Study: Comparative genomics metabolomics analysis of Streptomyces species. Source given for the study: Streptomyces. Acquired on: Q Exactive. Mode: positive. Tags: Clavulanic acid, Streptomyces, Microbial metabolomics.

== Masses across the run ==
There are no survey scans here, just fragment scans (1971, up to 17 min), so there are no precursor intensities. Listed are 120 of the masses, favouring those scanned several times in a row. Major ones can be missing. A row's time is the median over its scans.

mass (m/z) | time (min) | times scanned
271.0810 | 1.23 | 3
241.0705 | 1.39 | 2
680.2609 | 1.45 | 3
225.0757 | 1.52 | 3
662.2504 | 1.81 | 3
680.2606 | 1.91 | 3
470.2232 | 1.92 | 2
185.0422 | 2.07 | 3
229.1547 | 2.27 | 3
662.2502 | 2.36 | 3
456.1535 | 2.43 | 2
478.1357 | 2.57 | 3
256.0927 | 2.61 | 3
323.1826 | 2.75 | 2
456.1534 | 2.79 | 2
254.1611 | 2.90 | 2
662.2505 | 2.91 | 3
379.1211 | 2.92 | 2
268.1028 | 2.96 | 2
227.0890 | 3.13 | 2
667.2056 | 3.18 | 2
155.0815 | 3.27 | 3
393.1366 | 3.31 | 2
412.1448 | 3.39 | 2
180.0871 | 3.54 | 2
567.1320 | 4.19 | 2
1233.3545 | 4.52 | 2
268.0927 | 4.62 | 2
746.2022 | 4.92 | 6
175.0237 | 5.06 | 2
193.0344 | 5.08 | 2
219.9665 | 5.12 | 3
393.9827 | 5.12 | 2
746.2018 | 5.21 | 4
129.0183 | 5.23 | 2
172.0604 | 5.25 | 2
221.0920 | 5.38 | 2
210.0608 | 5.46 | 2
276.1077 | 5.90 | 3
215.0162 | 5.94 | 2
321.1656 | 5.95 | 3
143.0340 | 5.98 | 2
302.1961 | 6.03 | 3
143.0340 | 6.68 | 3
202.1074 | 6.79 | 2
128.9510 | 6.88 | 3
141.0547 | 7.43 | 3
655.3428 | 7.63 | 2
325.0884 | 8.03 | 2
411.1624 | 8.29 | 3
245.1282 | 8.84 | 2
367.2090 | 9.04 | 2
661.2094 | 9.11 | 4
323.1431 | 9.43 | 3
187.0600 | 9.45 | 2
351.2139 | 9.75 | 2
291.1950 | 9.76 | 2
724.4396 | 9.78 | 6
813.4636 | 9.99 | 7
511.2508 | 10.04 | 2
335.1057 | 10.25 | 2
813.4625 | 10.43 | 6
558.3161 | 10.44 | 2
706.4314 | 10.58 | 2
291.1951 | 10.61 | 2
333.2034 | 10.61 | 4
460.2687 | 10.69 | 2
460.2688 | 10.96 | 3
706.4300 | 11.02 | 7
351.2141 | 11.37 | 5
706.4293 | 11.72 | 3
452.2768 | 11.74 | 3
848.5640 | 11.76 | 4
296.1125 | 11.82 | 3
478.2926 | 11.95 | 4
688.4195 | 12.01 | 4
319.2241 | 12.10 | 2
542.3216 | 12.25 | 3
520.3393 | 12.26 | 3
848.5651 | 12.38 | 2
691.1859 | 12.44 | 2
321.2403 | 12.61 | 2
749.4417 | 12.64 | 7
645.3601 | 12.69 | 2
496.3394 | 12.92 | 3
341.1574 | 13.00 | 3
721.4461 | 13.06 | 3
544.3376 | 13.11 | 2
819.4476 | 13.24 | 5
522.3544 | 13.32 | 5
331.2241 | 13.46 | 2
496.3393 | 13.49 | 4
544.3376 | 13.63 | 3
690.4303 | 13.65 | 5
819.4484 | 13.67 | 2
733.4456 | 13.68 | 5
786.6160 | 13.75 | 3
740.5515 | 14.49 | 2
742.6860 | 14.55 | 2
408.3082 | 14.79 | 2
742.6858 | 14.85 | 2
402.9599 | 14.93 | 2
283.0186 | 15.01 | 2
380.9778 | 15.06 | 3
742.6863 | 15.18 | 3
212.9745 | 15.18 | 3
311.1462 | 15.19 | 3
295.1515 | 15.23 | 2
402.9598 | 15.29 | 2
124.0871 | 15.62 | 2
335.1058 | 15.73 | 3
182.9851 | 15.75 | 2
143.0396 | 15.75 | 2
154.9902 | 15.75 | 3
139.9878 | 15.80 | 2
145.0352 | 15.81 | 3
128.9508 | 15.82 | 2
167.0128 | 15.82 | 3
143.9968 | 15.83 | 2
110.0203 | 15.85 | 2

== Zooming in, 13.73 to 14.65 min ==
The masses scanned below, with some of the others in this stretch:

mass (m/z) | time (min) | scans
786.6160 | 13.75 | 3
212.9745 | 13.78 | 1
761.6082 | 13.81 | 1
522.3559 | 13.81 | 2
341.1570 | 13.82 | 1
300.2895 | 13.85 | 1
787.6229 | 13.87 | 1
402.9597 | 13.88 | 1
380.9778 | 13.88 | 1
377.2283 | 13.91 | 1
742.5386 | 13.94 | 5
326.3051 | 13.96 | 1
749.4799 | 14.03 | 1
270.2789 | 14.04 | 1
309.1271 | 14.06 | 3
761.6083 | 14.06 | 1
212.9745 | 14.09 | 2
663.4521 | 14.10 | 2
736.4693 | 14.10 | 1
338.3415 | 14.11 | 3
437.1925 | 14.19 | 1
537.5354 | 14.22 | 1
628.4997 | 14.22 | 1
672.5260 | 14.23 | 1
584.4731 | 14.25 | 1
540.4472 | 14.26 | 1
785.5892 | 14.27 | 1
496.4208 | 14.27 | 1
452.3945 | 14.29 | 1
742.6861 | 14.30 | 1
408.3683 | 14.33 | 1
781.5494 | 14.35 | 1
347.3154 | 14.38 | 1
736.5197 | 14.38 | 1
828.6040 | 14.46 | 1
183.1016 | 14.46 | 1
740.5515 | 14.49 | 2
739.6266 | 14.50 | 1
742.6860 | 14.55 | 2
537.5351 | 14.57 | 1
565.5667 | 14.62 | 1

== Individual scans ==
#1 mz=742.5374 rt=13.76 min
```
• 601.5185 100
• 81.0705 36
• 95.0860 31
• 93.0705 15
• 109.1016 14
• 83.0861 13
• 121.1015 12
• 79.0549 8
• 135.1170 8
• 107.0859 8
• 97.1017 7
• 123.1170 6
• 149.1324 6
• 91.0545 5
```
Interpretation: PE 36:3, C41H76NO8P, [M+H]+; phosphatidylethanolamine by its class-specific fragments. Only the total of carbons and double bonds is known.
Fragment ions:
149.1324: C11H17+
135.1170: C10H15+
123.1170: C9H15+
121.1015: C9H13+
109.1016: C8H13+
107.0859: C8H11+
97.1017: C7H13+
95.0860: C7H11+
93.0705: C7H9+
91.0545: C7H7+
83.0861: C6H11+
81.0705: C6H9+
79.0549: C6H7+

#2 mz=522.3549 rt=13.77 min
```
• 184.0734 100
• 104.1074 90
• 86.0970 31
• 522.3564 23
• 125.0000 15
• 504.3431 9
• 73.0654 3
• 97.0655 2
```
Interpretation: Level 3: LPC 18:1 | C26H52NO7P | [M+H]+. Double-bond position and branching are not determined.
Fragment ions:
522.3564: C26H53NO7P+ (precursor)
184.0734: C5H15NO4P+
125.0000: C2H6O4P+
104.1074: C5H14NO+
86.0970: C5H12N+

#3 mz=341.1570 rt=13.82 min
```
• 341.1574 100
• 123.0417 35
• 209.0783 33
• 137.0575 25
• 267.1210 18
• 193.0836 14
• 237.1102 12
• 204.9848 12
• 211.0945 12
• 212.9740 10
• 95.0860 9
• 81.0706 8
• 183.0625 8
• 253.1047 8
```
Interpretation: C15H26NaO7+; most likely C15H26O7 as [M+Na]+. No structure assigned. Confidence 0.75.
Fragment ions:
341.1574: C15H26NaO7+ (precursor)
267.1210: C12H20NaO5+ loss of C3H6O2
253.1047: C11H18NaO5+ loss of C4H8O2
237.1102: C11H18NaO4+
211.0945: C9H16NaO4+
209.0783: C9H14NaO4+
193.0836: C9H14NaO3+
183.0625: C7H12NaO4+
137.0575: C6H10NaO2+
123.0417: C5H8NaO2+
95.0860: C7H11+
81.0706: C6H9+

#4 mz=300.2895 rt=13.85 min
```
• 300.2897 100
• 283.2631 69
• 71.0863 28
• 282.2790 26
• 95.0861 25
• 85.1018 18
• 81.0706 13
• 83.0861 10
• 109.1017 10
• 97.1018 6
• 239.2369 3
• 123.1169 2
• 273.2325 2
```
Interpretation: [M+H]+ of C18H37NO2; probably Palmitoylethanolamide, CCCCCCCCCCCCCCCC(=O)NCCO or a near isomer. Confidence 0.75. Class: Organonitrogen compounds.
Fragment ions:
300.2897: C18H38NO2+ (precursor)
283.2631: C18H35O2+ loss of NH3
282.2790: C18H36NO+ loss of H2O
239.2369: C16H31O+ loss of C2H7NO
109.1017: C8H13+
97.1018: C7H13+
95.0861: C7H11+
85.1018: C6H13+
83.0861: C6H11+
81.0706: C6H9+
71.0863: C5H11+

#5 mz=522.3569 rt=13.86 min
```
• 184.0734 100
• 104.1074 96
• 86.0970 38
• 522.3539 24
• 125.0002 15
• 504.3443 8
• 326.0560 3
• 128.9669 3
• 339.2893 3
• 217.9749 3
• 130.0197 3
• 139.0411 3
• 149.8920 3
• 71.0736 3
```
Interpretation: Lipid: LPC 18:1 (C26H52NO7P, [M+H]+).
Fragment ions:
522.3539: C26H53NO7P+ (precursor)
184.0734: C5H15NO4P+
125.0002: C2H6O4P+
104.1074: C5H14NO+
86.0970: C5H12N+

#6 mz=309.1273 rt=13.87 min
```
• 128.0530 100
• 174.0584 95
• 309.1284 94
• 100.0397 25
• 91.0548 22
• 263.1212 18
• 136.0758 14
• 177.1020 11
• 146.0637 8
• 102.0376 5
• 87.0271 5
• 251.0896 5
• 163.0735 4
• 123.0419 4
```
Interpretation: [M+H]+ of C15H20N2O3S, probably benzylpenilloic acid, CC1(C)SC(CNC(=O)Cc2ccccc2)NC1C(=O)O. Confidence 0.77. Class: Carboxylic acids and derivatives.
Structure candidates for C15H20N2O3S [M+H]+, most likely first:
benzylpenilloic acid, CC1(C)SC(CNC(=O)Cc2ccccc2)NC1C(=O)O 0.77
none of these 0.23
Fragment ions:
309.1284: C15H21N2O3S+ (precursor)
263.1212: C14H19N2OS+ loss of CH2O2
177.1020: C10H13N2O+
174.0584: C7H12NO2S+
146.0637: C6H12NOS+
136.0758: C8H10NO+
128.0530: C6H10NS+
102.0376: C4H8NS+
100.0397: C4H6NO2+
91.0548: C7H7+ benzyl/tropylium
87.0271: C4H7S+

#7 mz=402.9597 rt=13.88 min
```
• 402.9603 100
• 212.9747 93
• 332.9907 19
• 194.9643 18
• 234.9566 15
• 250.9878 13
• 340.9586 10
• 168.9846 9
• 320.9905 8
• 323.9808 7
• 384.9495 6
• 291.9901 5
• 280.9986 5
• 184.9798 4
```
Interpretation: Reads as inorganic or metal-containing ion. Confidence 0.80.

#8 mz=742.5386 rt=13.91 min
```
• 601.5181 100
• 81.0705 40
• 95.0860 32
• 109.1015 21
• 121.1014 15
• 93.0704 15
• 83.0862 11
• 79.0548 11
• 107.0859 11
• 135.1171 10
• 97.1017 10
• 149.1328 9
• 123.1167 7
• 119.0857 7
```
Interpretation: phosphatidylethanolamine; PE 36:3; C41H76NO8P; [M+H]+.
Fragment ions:
149.1328: C11H17+
135.1171: C10H15+
123.1167: C9H15+
121.1014: C9H13+
119.0857: C9H11+
109.1015: C8H13+
107.0859: C8H11+
97.1017: C7H13+
95.0860: C7H11+
93.0704: C7H9+
83.0862: C6H11+
81.0705: C6H9+
79.0548: C6H7+

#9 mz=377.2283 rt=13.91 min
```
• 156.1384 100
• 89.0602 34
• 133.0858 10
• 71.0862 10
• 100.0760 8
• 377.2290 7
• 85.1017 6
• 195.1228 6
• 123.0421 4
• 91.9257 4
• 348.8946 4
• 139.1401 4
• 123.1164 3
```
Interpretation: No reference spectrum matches. Tentative formulas, best first: C17H33N2O7+, score 0.76. Assuming C17H33N2O7+: peaks explained: 195.1228 C8H19O5+, 156.1384 C9H18NO+, 133.0858 C6H13O3+, 100.0760 C5H10NO+, 89.0602 C4H9O2+, 85.1017 C6H13+, 71.0862 C5H11+.

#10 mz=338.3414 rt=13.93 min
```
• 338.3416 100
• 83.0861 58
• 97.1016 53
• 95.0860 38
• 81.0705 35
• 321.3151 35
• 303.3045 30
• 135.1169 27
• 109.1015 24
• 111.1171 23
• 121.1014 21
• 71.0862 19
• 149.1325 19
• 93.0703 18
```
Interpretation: C22H44NO+; most likely C22H43NO as [M+H]+. No structure assigned. Confidence 0.98. Class: Fatty Acyls.
Fragment ions:
338.3416: C22H44NO+ (precursor)
303.3045: C22H39+ loss of H2O + NH3
149.1325: C11H17+
135.1169: C10H15+
121.1014: C9H13+
111.1171: C8H15+
109.1015: C8H13+
97.1016: C7H13+
95.0860: C7H11+
93.0703: C7H9+
83.0861: C6H11+
81.0705: C6H9+
71.0862: C5H11+

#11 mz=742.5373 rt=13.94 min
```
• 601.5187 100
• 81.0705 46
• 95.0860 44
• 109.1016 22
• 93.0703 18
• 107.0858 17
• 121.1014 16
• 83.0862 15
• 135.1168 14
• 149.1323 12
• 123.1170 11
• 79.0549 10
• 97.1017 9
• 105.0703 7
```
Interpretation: Lipid: PE 36:3 (C41H76NO8P, [M+H]+). Only the total of carbons and double bonds is known.
Fragment ions:
149.1323: C11H17+
135.1168: C10H15+
123.1170: C9H15+
121.1014: C9H13+
109.1016: C8H13+
107.0858: C8H11+
105.0703: C8H9+
97.1017: C7H13+
95.0860: C7H11+
93.0703: C7H9+
83.0862: C6H11+
81.0705: C6H9+
79.0549: C6H7+

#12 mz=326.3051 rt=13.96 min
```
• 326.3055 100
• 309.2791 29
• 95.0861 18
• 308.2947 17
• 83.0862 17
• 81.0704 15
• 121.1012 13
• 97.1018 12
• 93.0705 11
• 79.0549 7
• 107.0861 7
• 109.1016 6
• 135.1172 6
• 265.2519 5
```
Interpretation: The ion is C20H40NO2+. Confidence 1.00. Class: Organonitrogen compounds.
Fragment ions:
326.3055: C20H40NO2+ (precursor)
309.2791: C20H37O2+ loss of NH3
135.1172: C10H15+
121.1012: C9H13+
109.1016: C8H13+
107.0861: C8H11+
97.1018: C7H13+
95.0861: C7H11+
93.0705: C7H9+
83.0862: C6H11+
81.0704: C6H9+
79.0549: C6H7+

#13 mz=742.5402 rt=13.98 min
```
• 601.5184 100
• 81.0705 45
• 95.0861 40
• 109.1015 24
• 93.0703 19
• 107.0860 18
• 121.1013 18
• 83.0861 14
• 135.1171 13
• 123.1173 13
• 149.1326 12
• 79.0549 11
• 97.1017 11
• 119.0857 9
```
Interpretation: phosphatidylethanolamine; PE 36:3; C41H76NO8P; [M+H]+.
Fragment ions:
149.1326: C11H17+
135.1171: C10H15+
123.1173: C9H15+
121.1013: C9H13+
119.0857: C9H11+
109.1015: C8H13+
107.0860: C8H11+
97.1017: C7H13+
95.0861: C7H11+
93.0703: C7H9+
83.0861: C6H11+
81.0705: C6H9+
79.0549: C6H7+

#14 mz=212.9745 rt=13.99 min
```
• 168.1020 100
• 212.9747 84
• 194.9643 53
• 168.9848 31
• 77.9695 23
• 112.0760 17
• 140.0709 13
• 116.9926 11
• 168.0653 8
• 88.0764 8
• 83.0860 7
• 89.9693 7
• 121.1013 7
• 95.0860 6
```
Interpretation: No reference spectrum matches. No confident formula. Precursor loses H2O to 194.9643, CO2 to 168.9848.

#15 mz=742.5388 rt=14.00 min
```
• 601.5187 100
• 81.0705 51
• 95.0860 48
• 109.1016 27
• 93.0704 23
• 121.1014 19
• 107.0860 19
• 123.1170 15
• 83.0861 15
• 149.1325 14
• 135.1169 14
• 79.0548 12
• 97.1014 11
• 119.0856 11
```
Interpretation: Fragments are those of a phosphatidylethanolamine. Mass fits PE 36:3, C41H76NO8P, as [M+H]+. Sum composition; the individual chains are not resolved.
Fragment ions:
149.1325: C11H17+
135.1169: C10H15+
123.1170: C9H15+
121.1014: C9H13+
119.0856: C9H11+
109.1016: C8H13+
107.0860: C8H11+
97.1014: C7H13+
95.0860: C7H11+
93.0704: C7H9+
83.0861: C6H11+
81.0705: C6H9+
79.0548: C6H7+

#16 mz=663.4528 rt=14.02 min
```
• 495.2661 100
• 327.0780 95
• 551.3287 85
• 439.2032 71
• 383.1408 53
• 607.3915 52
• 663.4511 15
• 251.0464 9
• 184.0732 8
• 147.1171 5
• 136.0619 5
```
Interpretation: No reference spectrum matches. No confident formula. Precursor loses C4H8 to 607.3915. Low-mass fragments fit 147.1171 C11H15+.

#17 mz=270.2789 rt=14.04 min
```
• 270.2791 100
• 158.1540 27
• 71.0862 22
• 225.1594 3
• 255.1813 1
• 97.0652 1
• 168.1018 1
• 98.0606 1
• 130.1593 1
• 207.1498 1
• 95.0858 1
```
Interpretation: [M+H]+ of C17H35NO; best candidate, uncertain: N-octylnonanamide, CCCCCCCCNC(=O)CCCCCCCC. Confidence 0.67. Class: Fatty Acyls.
Structure candidates for C17H35NO [M+H]+, most likely first:
N-octylnonanamide, CCCCCCCCNC(=O)CCCCCCCC 0.67
none of these 0.33
Fragment ions:
270.2791: C17H36NO+ (precursor)
158.1540: C9H20NO+
97.0652: C6H9O+
71.0862: C5H11+

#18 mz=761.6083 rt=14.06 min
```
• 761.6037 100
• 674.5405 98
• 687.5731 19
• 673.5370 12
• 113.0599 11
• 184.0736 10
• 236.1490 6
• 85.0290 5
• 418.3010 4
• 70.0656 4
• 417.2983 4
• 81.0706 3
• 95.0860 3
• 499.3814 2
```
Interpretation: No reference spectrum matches. No confident formula. Low-mass fragments fit 113.0599 C6H9O2+, 85.0290 C4H5O2+.

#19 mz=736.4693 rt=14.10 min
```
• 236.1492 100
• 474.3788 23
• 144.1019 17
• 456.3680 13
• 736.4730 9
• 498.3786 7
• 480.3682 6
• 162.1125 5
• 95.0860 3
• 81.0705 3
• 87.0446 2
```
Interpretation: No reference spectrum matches. No confident formula. Low-mass fragments fit 162.1125 C7H16NO3+, 144.1019 C7H14NO2+.

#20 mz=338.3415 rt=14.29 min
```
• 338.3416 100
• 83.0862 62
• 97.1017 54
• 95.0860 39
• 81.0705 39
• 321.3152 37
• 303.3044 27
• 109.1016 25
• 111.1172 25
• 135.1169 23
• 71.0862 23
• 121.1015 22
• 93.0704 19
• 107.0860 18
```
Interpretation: C22H44NO+; most likely C22H43NO as [M+H]+. No structure assigned. Confidence 0.98. Class: Fatty Acyls.
Fragment ions:
338.3416: C22H44NO+ (precursor)
321.3152: C22H41O+ loss of NH3
135.1169: C10H15+
121.1015: C9H13+
111.1172: C8H15+
109.1016: C8H13+
107.0860: C8H11+
97.1017: C7H13+
95.0860: C7H11+
93.0704: C7H9+
83.0862: C6H11+
81.0705: C6H9+
71.0862: C5H11+

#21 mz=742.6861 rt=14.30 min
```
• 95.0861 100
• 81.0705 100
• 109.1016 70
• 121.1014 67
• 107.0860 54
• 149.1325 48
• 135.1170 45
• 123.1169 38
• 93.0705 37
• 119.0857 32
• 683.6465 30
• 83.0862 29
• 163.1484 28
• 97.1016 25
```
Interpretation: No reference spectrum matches. Tentative formulas, best first: C52H88NO+, score 0.66. The first would be C52H84O as [M+NH4]+. Assuming C52H88NO+: peaks explained: 163.1484 C12H19+, 149.1325 C11H17+, 135.1170 C10H15+, 123.1169 C9H15+, 121.1014 C9H13+, 119.0857 C9H11+, 109.1016 C8H13+, 107.0860 C8H11+, 97.1016 C7H13+, 95.0861 C7H11+, 93.0705 C7H9+, 83.0862 C6H11+, 81.0705 C6H9+.

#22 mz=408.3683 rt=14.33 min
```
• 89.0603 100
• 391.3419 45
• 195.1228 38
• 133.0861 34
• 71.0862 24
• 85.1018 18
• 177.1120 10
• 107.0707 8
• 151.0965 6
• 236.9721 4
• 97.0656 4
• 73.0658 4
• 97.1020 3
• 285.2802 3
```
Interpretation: Tentatively 2-[2-[2-(2-tetradecoxyethoxy)ethoxy]ethoxy]ethanol, CCCCCCCCCCCCCCOCCOCCOCCOCCO or a related isomer (C22H46O5, [M+NH4]+). Confidence 0.68. Class: Organooxygen compounds.
Fragment ions:
391.3419: C22H47O5+ loss of NH3
195.1228: C8H19O5+
151.0965: C6H15O4+
107.0707: C4H11O3+
85.1018: C6H13+
71.0862: C5H11+

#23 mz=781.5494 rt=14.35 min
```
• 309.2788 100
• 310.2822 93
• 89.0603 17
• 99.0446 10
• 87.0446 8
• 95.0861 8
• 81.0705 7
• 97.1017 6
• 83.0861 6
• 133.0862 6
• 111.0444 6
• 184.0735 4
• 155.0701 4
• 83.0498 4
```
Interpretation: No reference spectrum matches. No confident formula. Low-mass fragments fit 133.0862 C6H13O3+, 111.0444 C6H7O2+, 99.0446 C5H7O2+, 97.1017 C7H13+, 95.0861 C7H11+, 89.0603 C4H9O2+, 87.0446 C4H7O2+, 83.0861 C6H11+, 81.0705 C6H9+. Commonly read as 89.0603 (polyethylene glycol unit), though other structures fit.

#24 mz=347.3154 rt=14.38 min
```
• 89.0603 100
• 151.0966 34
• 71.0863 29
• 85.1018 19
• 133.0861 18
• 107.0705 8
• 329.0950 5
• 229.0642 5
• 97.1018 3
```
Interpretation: C20H43O4+; most likely C20H42O4 as [M+H]+. No structure assigned. Confidence 0.96. Class: Organooxygen compounds.
Structure candidates for C20H42O4 [M+H]+, most likely first:
2-[2-(2-tetradecoxyethoxy)ethoxy]ethanol, CCCCCCCCCCCCCCOCCOCCOCCO 0.47
none of these 0.53
Fragment ions:
151.0966: C6H15O4+
107.0705: C4H11O3+
85.1018: C6H13+
71.0863: C5H11+

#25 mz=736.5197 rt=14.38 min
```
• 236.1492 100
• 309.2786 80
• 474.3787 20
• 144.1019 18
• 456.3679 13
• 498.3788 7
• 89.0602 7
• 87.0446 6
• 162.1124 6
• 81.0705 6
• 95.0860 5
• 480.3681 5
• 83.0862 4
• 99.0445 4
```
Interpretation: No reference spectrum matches. No confident formula. Low-mass fragments fit 144.1019 C7H14NO2+, 95.0860 C7H11+, 89.0602 C4H9O2+, 87.0446 C4H7O2+, 81.0705 C6H9+.

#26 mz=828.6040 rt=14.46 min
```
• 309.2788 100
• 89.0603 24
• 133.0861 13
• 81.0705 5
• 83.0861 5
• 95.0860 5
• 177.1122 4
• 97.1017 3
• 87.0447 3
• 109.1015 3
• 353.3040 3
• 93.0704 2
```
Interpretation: Tentatively CCCCCCCCC=CCCCCCCCC(=O)OCCOCCOCCOCCOCCOCCOCCOCCOCCOCCOCCOCCO or a related isomer (C42H82O14, [M+NH4]+). Confidence 0.68.
Fragment ions:
309.2788: C20H37O2+
177.1122: C8H17O4+
133.0861: C6H13O3+
95.0860: C7H11+
89.0603: C4H9O2+
83.0861: C6H11+
81.0705: C6H9+

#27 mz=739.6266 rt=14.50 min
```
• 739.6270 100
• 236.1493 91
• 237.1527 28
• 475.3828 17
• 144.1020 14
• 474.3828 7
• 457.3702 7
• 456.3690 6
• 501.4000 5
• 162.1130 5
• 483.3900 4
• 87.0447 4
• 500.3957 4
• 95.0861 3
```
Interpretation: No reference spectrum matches. No confident formula. Low-mass fragments fit 162.1130 C7H16NO3+, 144.1020 C7H14NO2+.

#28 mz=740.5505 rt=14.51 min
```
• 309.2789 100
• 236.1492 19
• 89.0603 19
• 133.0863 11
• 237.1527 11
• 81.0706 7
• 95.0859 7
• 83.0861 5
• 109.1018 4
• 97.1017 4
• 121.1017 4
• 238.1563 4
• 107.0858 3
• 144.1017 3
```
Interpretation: C38H78NO12+; most likely C38H74O12 as [M+NH4]+. No structure assigned. Confidence 0.95. Class: Fatty Acyls.
Structure candidates for C38H74O12 [M+NH4]+, most likely first:
CCCCCCCCC=CCCCCCCCC(=O)OCCOCCOCCOCCOCCOCCOCCOCCOCCOCCO (in silico) 0.22
none of these 0.78
Fragment ions:
309.2789: C20H37O2+
237.1527: C17H19N+•
236.1492: C10H22NO5+
133.0863: C6H13O3+
109.1018: C8H13+
95.0859: C7H11+
89.0603: C4H9O2+
83.0861: C6H11+
81.0706: C6H9+

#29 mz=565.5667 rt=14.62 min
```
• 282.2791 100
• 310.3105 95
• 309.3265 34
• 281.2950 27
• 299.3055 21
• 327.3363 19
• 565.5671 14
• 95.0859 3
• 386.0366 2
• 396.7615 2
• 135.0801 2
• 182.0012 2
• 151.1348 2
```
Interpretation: [M+H]+ of C36H72N2O2; probably N-[2-(hexadecanoylamino)ethyl]octadecanamide, CCCCCCCCCCCCCCCCCC(=O)NCCNC(=O)CCCCCCCCCCCCCCC or a near isomer. Confidence 0.73. Class: Fatty Acyls.
Fragment ions:
565.5671: C36H73N2O2+ (precursor)
310.3105: C20H40NO+
309.3265: C20H41N2+
282.2791: C18H36NO+
281.2950: C18H37N2+

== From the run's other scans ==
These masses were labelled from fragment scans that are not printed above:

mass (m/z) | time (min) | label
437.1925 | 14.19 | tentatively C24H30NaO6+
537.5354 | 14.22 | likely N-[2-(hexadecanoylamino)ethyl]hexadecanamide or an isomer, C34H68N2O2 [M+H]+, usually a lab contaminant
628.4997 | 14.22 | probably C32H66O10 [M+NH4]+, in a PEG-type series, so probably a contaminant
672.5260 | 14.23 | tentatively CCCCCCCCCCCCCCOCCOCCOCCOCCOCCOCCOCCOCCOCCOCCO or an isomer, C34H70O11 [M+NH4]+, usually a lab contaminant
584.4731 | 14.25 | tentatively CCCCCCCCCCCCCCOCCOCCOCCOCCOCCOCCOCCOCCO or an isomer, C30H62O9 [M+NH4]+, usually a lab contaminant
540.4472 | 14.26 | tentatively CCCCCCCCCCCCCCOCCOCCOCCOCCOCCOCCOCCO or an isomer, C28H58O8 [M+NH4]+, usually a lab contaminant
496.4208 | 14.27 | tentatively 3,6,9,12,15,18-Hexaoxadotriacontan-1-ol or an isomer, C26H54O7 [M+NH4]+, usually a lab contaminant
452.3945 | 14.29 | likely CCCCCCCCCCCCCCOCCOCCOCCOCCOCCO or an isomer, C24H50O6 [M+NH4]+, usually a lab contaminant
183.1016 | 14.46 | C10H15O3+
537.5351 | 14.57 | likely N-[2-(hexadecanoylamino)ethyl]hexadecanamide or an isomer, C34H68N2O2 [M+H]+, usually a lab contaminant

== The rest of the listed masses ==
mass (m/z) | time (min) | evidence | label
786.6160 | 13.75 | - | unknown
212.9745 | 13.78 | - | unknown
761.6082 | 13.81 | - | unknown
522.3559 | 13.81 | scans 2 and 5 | LPC 18:1, C26H52NO7P [M+H]+
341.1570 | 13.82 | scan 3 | probably C15H26O7 [M+Na]+
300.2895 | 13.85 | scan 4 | likely Palmitoylethanolamide or an isomer, C18H37NO2 [M+H]+
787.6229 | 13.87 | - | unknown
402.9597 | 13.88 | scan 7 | probably an inorganic or metal-containing ion
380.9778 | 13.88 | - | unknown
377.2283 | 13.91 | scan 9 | unknown
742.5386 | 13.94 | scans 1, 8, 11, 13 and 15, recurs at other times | PE 36:3, C41H76NO8P [M+H]+ (perhaps background, or a peak's tail)
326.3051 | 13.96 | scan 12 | C20H40NO2+
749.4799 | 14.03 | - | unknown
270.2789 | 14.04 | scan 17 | tentatively N-octylnonanamide, C17H35NO [M+H]+, usually a lab contaminant
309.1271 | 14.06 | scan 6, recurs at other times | likely benzylpenilloic acid, C15H20N2O3S [M+H]+ (perhaps background, or a peak's tail)
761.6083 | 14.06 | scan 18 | unknown
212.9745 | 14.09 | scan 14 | unknown
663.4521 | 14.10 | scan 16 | unknown
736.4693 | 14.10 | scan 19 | unknown
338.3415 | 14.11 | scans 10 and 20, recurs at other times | probably C22H43NO [M+H]+ (perhaps background, or a peak's tail)
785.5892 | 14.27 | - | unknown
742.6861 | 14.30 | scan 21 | unknown
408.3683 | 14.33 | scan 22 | tentatively 2-[2-[2-(2-tetradecoxyethoxy)ethoxy]ethoxy]ethanol or an isomer, C22H46O5 [M+NH4]+, usually a lab contaminant
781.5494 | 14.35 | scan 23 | unknown
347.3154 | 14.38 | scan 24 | probably C20H42O4 [M+H]+
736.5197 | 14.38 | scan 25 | unknown
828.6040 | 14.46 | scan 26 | tentatively CCCCCCCCC=CCCCCCCCC(=O)OCCOCCOCCOCCOCCOCCOCCOCCOCCOCCOCCOCCO or an isomer, C42H82O14 [M+NH4]+, usually a lab contaminant
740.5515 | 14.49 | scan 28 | probably C38H74O12 [M+NH4]+
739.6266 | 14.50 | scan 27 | unknown
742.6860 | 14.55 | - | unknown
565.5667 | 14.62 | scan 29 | likely N-[2-(hexadecanoylamino)ethyl]octadecanamide or an isomer, C36H72N2O2 [M+H]+, usually a lab contaminant